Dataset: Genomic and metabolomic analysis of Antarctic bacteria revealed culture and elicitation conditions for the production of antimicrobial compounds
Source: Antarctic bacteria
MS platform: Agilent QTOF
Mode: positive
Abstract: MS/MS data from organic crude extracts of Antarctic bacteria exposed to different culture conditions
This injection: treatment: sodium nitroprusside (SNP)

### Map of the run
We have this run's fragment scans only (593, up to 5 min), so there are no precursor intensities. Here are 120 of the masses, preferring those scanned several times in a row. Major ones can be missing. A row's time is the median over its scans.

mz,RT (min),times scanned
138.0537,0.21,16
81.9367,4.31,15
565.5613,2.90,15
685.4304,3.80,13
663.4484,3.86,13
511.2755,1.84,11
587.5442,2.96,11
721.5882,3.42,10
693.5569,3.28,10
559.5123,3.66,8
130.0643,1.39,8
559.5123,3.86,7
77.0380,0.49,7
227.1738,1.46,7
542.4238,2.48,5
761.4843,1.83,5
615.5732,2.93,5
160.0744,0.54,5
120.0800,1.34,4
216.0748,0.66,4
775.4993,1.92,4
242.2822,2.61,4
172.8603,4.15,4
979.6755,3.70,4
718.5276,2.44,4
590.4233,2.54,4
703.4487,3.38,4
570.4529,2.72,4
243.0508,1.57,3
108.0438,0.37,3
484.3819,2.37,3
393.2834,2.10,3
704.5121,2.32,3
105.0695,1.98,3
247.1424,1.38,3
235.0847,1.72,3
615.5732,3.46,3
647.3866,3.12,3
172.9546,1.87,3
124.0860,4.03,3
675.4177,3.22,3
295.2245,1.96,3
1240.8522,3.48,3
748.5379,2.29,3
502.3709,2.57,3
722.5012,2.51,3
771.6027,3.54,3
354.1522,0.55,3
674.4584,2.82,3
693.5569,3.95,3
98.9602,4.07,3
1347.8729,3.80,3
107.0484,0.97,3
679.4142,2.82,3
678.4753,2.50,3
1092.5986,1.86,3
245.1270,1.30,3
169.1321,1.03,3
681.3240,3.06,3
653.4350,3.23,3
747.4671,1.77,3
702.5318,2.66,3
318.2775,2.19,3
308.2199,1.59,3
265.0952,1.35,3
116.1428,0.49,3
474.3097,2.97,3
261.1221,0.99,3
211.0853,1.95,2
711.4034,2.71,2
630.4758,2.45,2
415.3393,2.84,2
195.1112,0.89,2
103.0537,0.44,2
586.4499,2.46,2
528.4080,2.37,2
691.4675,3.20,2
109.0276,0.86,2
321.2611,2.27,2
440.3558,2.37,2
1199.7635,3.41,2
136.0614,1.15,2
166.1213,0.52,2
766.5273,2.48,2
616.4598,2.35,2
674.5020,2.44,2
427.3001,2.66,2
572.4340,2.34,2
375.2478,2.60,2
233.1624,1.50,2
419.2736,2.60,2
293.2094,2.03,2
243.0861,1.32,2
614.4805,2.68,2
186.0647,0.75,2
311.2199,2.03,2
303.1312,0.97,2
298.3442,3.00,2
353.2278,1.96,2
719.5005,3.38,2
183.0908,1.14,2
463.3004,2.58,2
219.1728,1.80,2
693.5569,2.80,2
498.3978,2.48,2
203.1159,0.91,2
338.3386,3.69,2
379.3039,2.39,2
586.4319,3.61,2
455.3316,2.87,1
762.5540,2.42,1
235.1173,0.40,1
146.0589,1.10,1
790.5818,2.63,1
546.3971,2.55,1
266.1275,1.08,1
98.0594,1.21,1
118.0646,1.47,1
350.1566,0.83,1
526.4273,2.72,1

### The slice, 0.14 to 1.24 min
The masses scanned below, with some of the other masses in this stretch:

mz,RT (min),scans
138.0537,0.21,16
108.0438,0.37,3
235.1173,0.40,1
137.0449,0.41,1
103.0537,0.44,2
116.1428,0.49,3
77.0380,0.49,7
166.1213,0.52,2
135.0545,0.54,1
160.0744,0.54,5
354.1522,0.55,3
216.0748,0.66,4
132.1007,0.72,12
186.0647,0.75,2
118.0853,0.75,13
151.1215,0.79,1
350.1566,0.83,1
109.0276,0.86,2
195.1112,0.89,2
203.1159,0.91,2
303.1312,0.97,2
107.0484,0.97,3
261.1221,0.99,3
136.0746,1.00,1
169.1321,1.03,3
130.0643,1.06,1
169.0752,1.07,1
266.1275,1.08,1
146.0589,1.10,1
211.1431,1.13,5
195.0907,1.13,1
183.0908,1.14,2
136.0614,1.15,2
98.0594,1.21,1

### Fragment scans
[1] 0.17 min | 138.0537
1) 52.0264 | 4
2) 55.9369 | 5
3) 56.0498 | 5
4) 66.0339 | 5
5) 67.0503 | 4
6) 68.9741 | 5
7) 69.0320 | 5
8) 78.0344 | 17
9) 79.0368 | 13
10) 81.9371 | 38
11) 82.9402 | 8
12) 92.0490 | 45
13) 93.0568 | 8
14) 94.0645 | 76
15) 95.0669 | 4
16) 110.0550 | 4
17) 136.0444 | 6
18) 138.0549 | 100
Ion formula C7H8NO2+; adduct and structure open. Estimated probability 1.00. Class: Pyridines and derivatives.
Assigned peaks: 56.0498 C3H6N+ | 66.0339 C4H4N+ | 69.0320 C4H5O+ | 78.0344 C5H4N+ | 92.0490 C6H6N+ | 94.0645 C6H8N+ | 138.0549 C7H8NO2+ precursor

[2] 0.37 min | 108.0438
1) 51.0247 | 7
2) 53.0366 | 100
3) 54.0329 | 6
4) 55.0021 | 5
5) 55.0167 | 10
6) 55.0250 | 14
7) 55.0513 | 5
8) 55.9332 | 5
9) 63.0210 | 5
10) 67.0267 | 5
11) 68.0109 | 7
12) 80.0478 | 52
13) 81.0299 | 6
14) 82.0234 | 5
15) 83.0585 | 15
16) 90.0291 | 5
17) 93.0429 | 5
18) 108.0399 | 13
Ion formula C6H6NO+; adduct and structure open. A better scan would help confirm this. Some main peaks are unassigned, so the spectrum may be mixed.

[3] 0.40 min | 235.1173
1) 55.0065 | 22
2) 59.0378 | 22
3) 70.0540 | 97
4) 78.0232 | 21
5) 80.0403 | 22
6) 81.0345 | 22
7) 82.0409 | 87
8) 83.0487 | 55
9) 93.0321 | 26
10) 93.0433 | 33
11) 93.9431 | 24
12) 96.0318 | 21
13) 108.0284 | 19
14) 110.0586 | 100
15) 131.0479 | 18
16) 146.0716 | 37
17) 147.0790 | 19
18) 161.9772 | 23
Tentatively Cyclo(his-pro), O=C1C(Cc2cnc[nH]2)N=C(O)C2CCCN12 (C11H14N4O2, [M+H]+). Estimated probability 0.69. Class: Carboxylic acids and derivatives. A better scan would help confirm this.
Possible structures for C11H14N4O2 [M+H]+ (probability): Cyclo(his-pro), O=C1C(Cc2cnc[nH]2)N=C(O)C2CCCN12: 69% | other: 31%
Assigned peaks: 81.0345 C5H5O+ | 83.0487 C5H7O+ | 93.0433 C5H5N2+ | 131.0479 C9H7O+ | 146.0716 C8H8N3+

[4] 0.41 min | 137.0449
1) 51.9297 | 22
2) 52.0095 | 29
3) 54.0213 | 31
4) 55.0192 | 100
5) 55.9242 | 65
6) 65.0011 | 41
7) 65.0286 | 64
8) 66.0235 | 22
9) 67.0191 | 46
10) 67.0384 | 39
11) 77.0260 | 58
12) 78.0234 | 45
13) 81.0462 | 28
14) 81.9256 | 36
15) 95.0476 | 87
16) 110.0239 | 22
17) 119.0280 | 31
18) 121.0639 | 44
Best ion formula, uncertain: C5H5N4O+. Some main peaks are unassigned, so the spectrum may be mixed.

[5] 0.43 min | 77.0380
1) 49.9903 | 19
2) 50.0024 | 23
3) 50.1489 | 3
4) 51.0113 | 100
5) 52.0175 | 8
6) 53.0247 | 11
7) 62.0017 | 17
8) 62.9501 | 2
Ion formula C6H5+; adduct and structure open. Possibly formed in the source. Some main peaks are unassigned, so the spectrum may be mixed.

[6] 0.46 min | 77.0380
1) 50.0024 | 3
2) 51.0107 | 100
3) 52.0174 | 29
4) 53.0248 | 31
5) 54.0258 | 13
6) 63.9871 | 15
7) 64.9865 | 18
Best ion formula, uncertain: C6H5+. Some main peaks are unassigned, so the spectrum may be mixed.

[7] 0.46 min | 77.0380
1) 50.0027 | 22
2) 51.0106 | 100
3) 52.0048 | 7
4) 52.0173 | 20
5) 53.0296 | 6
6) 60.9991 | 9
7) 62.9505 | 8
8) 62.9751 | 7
Best ion formula, uncertain: C6H5+. Possibly formed in the source. Some main peaks are unassigned, so the spectrum may be mixed.

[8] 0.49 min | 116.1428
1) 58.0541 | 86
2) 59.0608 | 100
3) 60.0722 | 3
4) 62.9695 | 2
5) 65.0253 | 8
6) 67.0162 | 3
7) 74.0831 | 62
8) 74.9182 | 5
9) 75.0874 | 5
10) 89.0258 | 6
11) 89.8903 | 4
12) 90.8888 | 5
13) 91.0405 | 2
Best ion formula, uncertain: C7H18N+. A better scan would help confirm this. Some main peaks are unassigned, so the spectrum may be mixed.

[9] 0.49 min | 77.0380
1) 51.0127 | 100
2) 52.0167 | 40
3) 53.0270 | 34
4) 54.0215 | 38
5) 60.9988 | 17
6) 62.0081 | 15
Best ion formula, uncertain: C6H5+. Possibly formed in the source. Some main peaks are unassigned, so the spectrum may be mixed.

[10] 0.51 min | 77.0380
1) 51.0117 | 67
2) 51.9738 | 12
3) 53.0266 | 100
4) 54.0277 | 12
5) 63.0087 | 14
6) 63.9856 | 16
Ion formula C6H5+; adduct and structure open. Possibly formed in the source. Some main peaks are unassigned, so the spectrum may be mixed.

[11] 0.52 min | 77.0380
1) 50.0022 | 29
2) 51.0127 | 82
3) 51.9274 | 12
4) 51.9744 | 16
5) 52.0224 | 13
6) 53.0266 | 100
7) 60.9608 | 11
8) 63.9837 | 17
Best ion formula, uncertain: C6H5+. Some main peaks are unassigned, so the spectrum may be mixed.

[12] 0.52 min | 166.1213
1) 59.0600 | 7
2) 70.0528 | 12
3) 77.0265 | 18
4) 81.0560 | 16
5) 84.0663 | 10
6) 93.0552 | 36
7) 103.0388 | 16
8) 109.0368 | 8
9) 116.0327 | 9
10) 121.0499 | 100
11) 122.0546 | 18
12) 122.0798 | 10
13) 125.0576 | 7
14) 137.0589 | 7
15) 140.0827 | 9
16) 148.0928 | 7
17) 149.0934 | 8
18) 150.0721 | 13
Best ion formula, uncertain: C10H16NO+. Some main peaks are unassigned, so the spectrum may be mixed.

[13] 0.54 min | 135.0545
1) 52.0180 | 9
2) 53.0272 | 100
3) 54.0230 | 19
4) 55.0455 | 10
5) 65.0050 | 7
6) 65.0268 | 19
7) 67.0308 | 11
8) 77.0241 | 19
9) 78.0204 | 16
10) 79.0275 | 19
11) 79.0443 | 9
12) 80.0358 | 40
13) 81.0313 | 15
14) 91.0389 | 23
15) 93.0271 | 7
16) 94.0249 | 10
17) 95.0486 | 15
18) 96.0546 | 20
Best ion formula, uncertain: C7H7N2O+. Estimated probability 0.85.
Assigned peaks: 52.0180 C3H2N+ | 79.0275 C4H3N2+ | 95.0486 C6H7O+

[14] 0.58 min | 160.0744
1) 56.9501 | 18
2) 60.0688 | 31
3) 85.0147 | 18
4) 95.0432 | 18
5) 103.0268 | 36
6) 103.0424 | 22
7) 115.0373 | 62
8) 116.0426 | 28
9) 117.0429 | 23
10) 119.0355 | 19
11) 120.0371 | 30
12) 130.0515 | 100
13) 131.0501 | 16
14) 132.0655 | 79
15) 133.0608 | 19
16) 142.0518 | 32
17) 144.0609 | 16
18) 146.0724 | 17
Best ion formula, uncertain: C10H10NO+. A better scan would help confirm this. Some main peaks are unassigned, so the spectrum may be mixed.

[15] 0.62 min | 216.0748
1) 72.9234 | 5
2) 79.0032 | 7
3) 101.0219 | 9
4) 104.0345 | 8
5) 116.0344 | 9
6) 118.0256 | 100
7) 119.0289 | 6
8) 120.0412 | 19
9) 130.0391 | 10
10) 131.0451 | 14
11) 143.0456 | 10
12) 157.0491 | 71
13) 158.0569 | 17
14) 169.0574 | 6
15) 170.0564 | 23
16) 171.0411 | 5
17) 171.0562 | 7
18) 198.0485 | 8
Best ion formula, uncertain: C11H10N3O2+. A better scan would help confirm this. Some main peaks are unassigned, so the spectrum may be mixed.

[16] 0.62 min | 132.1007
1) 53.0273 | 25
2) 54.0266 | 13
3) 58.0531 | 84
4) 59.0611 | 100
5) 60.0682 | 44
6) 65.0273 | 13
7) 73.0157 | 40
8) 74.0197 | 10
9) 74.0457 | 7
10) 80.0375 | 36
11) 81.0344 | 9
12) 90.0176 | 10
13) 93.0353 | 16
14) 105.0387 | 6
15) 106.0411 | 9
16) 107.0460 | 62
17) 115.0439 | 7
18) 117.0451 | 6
Best ion formula, uncertain: C6H14NO2+. Some main peaks are unassigned, so the spectrum may be mixed.

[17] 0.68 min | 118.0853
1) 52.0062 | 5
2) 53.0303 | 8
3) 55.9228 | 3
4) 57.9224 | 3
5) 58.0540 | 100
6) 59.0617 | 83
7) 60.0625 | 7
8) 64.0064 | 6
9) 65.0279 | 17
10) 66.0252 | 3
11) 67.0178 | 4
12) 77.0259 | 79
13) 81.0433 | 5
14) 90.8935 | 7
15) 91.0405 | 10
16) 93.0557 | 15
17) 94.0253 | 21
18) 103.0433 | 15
Best ion formula, uncertain: C5H12NO2+. A better scan would help confirm this. Some main peaks are unassigned, so the spectrum may be mixed.

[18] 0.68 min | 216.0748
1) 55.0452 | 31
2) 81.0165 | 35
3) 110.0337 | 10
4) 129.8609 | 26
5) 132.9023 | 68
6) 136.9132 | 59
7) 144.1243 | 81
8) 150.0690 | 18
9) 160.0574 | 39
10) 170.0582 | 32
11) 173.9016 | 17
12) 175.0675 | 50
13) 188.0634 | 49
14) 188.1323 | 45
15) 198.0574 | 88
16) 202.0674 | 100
Best ion formula, uncertain: C11H10N3O2+. A better scan would help confirm this.

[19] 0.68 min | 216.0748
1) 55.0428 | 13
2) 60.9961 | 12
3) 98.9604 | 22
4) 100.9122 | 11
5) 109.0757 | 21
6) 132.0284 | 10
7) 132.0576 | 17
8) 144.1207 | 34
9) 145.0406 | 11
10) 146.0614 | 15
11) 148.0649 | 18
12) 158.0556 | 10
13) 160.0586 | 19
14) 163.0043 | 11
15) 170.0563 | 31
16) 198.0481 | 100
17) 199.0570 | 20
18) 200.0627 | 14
Best ion formula, uncertain: C11H10N3O2+. A better scan would help confirm this. Some main peaks are unassigned, so the spectrum may be mixed.

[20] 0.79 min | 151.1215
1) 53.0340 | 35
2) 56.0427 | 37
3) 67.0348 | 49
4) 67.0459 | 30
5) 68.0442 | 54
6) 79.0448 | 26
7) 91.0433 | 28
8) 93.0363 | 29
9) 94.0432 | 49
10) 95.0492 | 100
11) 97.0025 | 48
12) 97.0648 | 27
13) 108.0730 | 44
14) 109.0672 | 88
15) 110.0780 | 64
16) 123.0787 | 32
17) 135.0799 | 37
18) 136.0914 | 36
Best ion formula, uncertain: C9H15N2+. A better scan would help confirm this. Some main peaks are unassigned, so the spectrum may be mixed.

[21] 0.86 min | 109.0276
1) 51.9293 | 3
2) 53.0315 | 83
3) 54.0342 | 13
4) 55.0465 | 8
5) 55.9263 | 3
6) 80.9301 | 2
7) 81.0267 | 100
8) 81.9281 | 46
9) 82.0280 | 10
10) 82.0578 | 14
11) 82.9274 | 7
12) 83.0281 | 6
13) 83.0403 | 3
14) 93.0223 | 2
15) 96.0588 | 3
Best ion formula, uncertain: C6H5O2+. This ion alone may not settle the call. Some main peaks are unassigned, so the spectrum may be mixed.

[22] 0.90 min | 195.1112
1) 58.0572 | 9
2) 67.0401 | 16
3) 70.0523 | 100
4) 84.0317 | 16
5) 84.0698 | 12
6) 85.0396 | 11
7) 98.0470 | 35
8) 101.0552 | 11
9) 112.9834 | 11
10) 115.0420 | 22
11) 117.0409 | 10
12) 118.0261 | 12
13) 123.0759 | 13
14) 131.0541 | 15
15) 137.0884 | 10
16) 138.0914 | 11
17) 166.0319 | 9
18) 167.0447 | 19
Best ion formula, uncertain: C10H15N2O2+. A better scan would help confirm this. Estimated probability 0.80.
Possible structures for C10H14N2O2 [M+H]+ (probability): O=C1C2CCCN2C(=O)C2CCCN12: 15% | other: 85%
Assigned peaks: 85.0396 C3H5N2O+ | 138.0914 C8H12NO+

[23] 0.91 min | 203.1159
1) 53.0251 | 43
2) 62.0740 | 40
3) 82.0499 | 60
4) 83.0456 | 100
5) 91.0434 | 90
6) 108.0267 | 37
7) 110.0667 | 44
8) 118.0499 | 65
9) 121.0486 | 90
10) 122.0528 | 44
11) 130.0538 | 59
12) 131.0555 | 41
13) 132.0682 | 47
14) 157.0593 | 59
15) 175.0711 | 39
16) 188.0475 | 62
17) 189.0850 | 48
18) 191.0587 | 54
Best ion formula, uncertain: C12H15N2O+. A better scan would help confirm this. Some main peaks are unassigned, so the spectrum may be mixed.

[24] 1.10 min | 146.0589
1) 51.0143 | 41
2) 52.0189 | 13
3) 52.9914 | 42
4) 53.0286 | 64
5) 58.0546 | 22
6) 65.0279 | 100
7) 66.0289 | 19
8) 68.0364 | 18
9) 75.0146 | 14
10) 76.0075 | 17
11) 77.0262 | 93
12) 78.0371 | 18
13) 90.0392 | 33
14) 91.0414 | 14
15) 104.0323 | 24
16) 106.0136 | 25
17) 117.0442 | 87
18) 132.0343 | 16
Best ion formula, uncertain: C9H8NO+. A better scan would help confirm this. Some main peaks are unassigned, so the spectrum may be mixed.

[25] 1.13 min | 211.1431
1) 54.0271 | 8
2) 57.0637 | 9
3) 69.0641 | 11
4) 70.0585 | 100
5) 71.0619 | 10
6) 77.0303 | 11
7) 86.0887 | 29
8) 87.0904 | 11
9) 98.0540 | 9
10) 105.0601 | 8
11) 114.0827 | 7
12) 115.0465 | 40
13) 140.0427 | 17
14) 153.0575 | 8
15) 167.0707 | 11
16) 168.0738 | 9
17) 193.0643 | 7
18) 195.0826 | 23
Ion formula C11H19N2O2+; adduct and structure open. A better scan would help confirm this. Some main peaks are unassigned, so the spectrum may be mixed.

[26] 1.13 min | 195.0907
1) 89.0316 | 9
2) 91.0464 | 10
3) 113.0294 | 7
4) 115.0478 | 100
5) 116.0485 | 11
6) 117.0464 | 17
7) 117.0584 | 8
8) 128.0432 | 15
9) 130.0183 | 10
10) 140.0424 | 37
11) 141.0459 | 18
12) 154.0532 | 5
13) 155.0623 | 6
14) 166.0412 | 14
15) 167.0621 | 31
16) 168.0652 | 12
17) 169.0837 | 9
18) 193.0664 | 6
Best ion formula, uncertain: C13H11N2+. A better scan would help confirm this. Some main peaks are unassigned, so the spectrum may be mixed.

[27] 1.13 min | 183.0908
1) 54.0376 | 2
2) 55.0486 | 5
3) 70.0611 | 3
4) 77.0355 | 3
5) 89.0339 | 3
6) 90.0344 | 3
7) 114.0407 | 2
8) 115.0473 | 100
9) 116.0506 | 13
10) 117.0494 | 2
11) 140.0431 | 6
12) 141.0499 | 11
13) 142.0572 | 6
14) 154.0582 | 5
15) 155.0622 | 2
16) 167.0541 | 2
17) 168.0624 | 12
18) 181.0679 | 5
Ion formula C12H11N2+; adduct and structure open. A better scan would help confirm this. Some main peaks are unassigned, so the spectrum may be mixed.

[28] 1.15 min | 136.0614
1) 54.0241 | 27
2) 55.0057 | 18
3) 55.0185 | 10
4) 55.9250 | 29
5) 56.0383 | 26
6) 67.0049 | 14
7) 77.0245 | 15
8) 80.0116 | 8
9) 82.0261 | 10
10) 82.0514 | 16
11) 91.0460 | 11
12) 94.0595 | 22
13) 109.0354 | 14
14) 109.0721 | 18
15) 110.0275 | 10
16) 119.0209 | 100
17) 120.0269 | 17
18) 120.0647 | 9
Best ion formula, uncertain: C5H6N5+. Some main peaks are unassigned, so the spectrum may be mixed.

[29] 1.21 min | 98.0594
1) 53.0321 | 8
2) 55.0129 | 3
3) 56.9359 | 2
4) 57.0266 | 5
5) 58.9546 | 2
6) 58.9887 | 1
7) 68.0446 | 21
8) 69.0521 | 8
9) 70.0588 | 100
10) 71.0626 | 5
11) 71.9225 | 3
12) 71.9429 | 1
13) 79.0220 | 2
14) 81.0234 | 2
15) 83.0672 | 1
Ion formula C5H8NO+; adduct and structure open. A better scan would help confirm this. Some main peaks are unassigned, so the spectrum may be mixed.

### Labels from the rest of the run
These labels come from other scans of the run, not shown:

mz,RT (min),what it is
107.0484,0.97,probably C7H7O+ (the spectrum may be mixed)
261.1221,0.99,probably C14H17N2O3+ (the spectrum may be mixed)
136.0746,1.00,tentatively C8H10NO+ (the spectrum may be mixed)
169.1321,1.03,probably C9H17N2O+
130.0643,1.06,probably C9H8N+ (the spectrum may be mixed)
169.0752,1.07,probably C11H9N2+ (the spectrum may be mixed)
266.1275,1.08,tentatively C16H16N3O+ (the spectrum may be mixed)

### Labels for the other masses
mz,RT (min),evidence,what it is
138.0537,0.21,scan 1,C7H8NO2+
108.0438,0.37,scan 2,probably C6H6NO+ (the spectrum may be mixed)
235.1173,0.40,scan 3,"tentatively Cyclo(his-pro), C11H14N4O2 [M+H]+"
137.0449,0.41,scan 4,tentatively C5H5N4O+ (the spectrum may be mixed)
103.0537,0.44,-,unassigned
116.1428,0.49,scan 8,tentatively C7H18N+ (the spectrum may be mixed)
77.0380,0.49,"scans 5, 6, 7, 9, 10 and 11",probably C6H5+ (the spectrum may be mixed)
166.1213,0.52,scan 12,tentatively C10H16NO+ (the spectrum may be mixed)
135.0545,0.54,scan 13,tentatively C7H7N2O+
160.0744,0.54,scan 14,tentatively C10H10NO+ (the spectrum may be mixed)
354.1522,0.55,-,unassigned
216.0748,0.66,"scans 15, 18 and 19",tentatively C11H10N3O2+ (the spectrum may be mixed)
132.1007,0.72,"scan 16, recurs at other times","tentatively C6H14NO2+ (the spectrum may be mixed) (perhaps background, or a peak's tail)"
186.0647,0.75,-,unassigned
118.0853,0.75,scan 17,tentatively C5H12NO2+ (the spectrum may be mixed)
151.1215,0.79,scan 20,tentatively C9H15N2+ (the spectrum may be mixed)
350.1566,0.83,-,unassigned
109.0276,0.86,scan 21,tentatively C6H5O2+ (the spectrum may be mixed)
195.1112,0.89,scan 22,tentatively C10H15N2O2+
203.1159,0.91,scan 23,tentatively C12H15N2O+ (the spectrum may be mixed)
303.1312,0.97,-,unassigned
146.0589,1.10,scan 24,tentatively C9H8NO+ (the spectrum may be mixed)
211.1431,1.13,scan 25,probably C11H19N2O2+ (the spectrum may be mixed)
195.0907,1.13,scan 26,tentatively C13H11N2+ (the spectrum may be mixed)
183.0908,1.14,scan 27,probably C12H11N2+ (the spectrum may be mixed)
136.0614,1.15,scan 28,tentatively C5H6N5+ (the spectrum may be mixed)
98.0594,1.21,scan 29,probably C5H8NO+ (the spectrum may be mixed)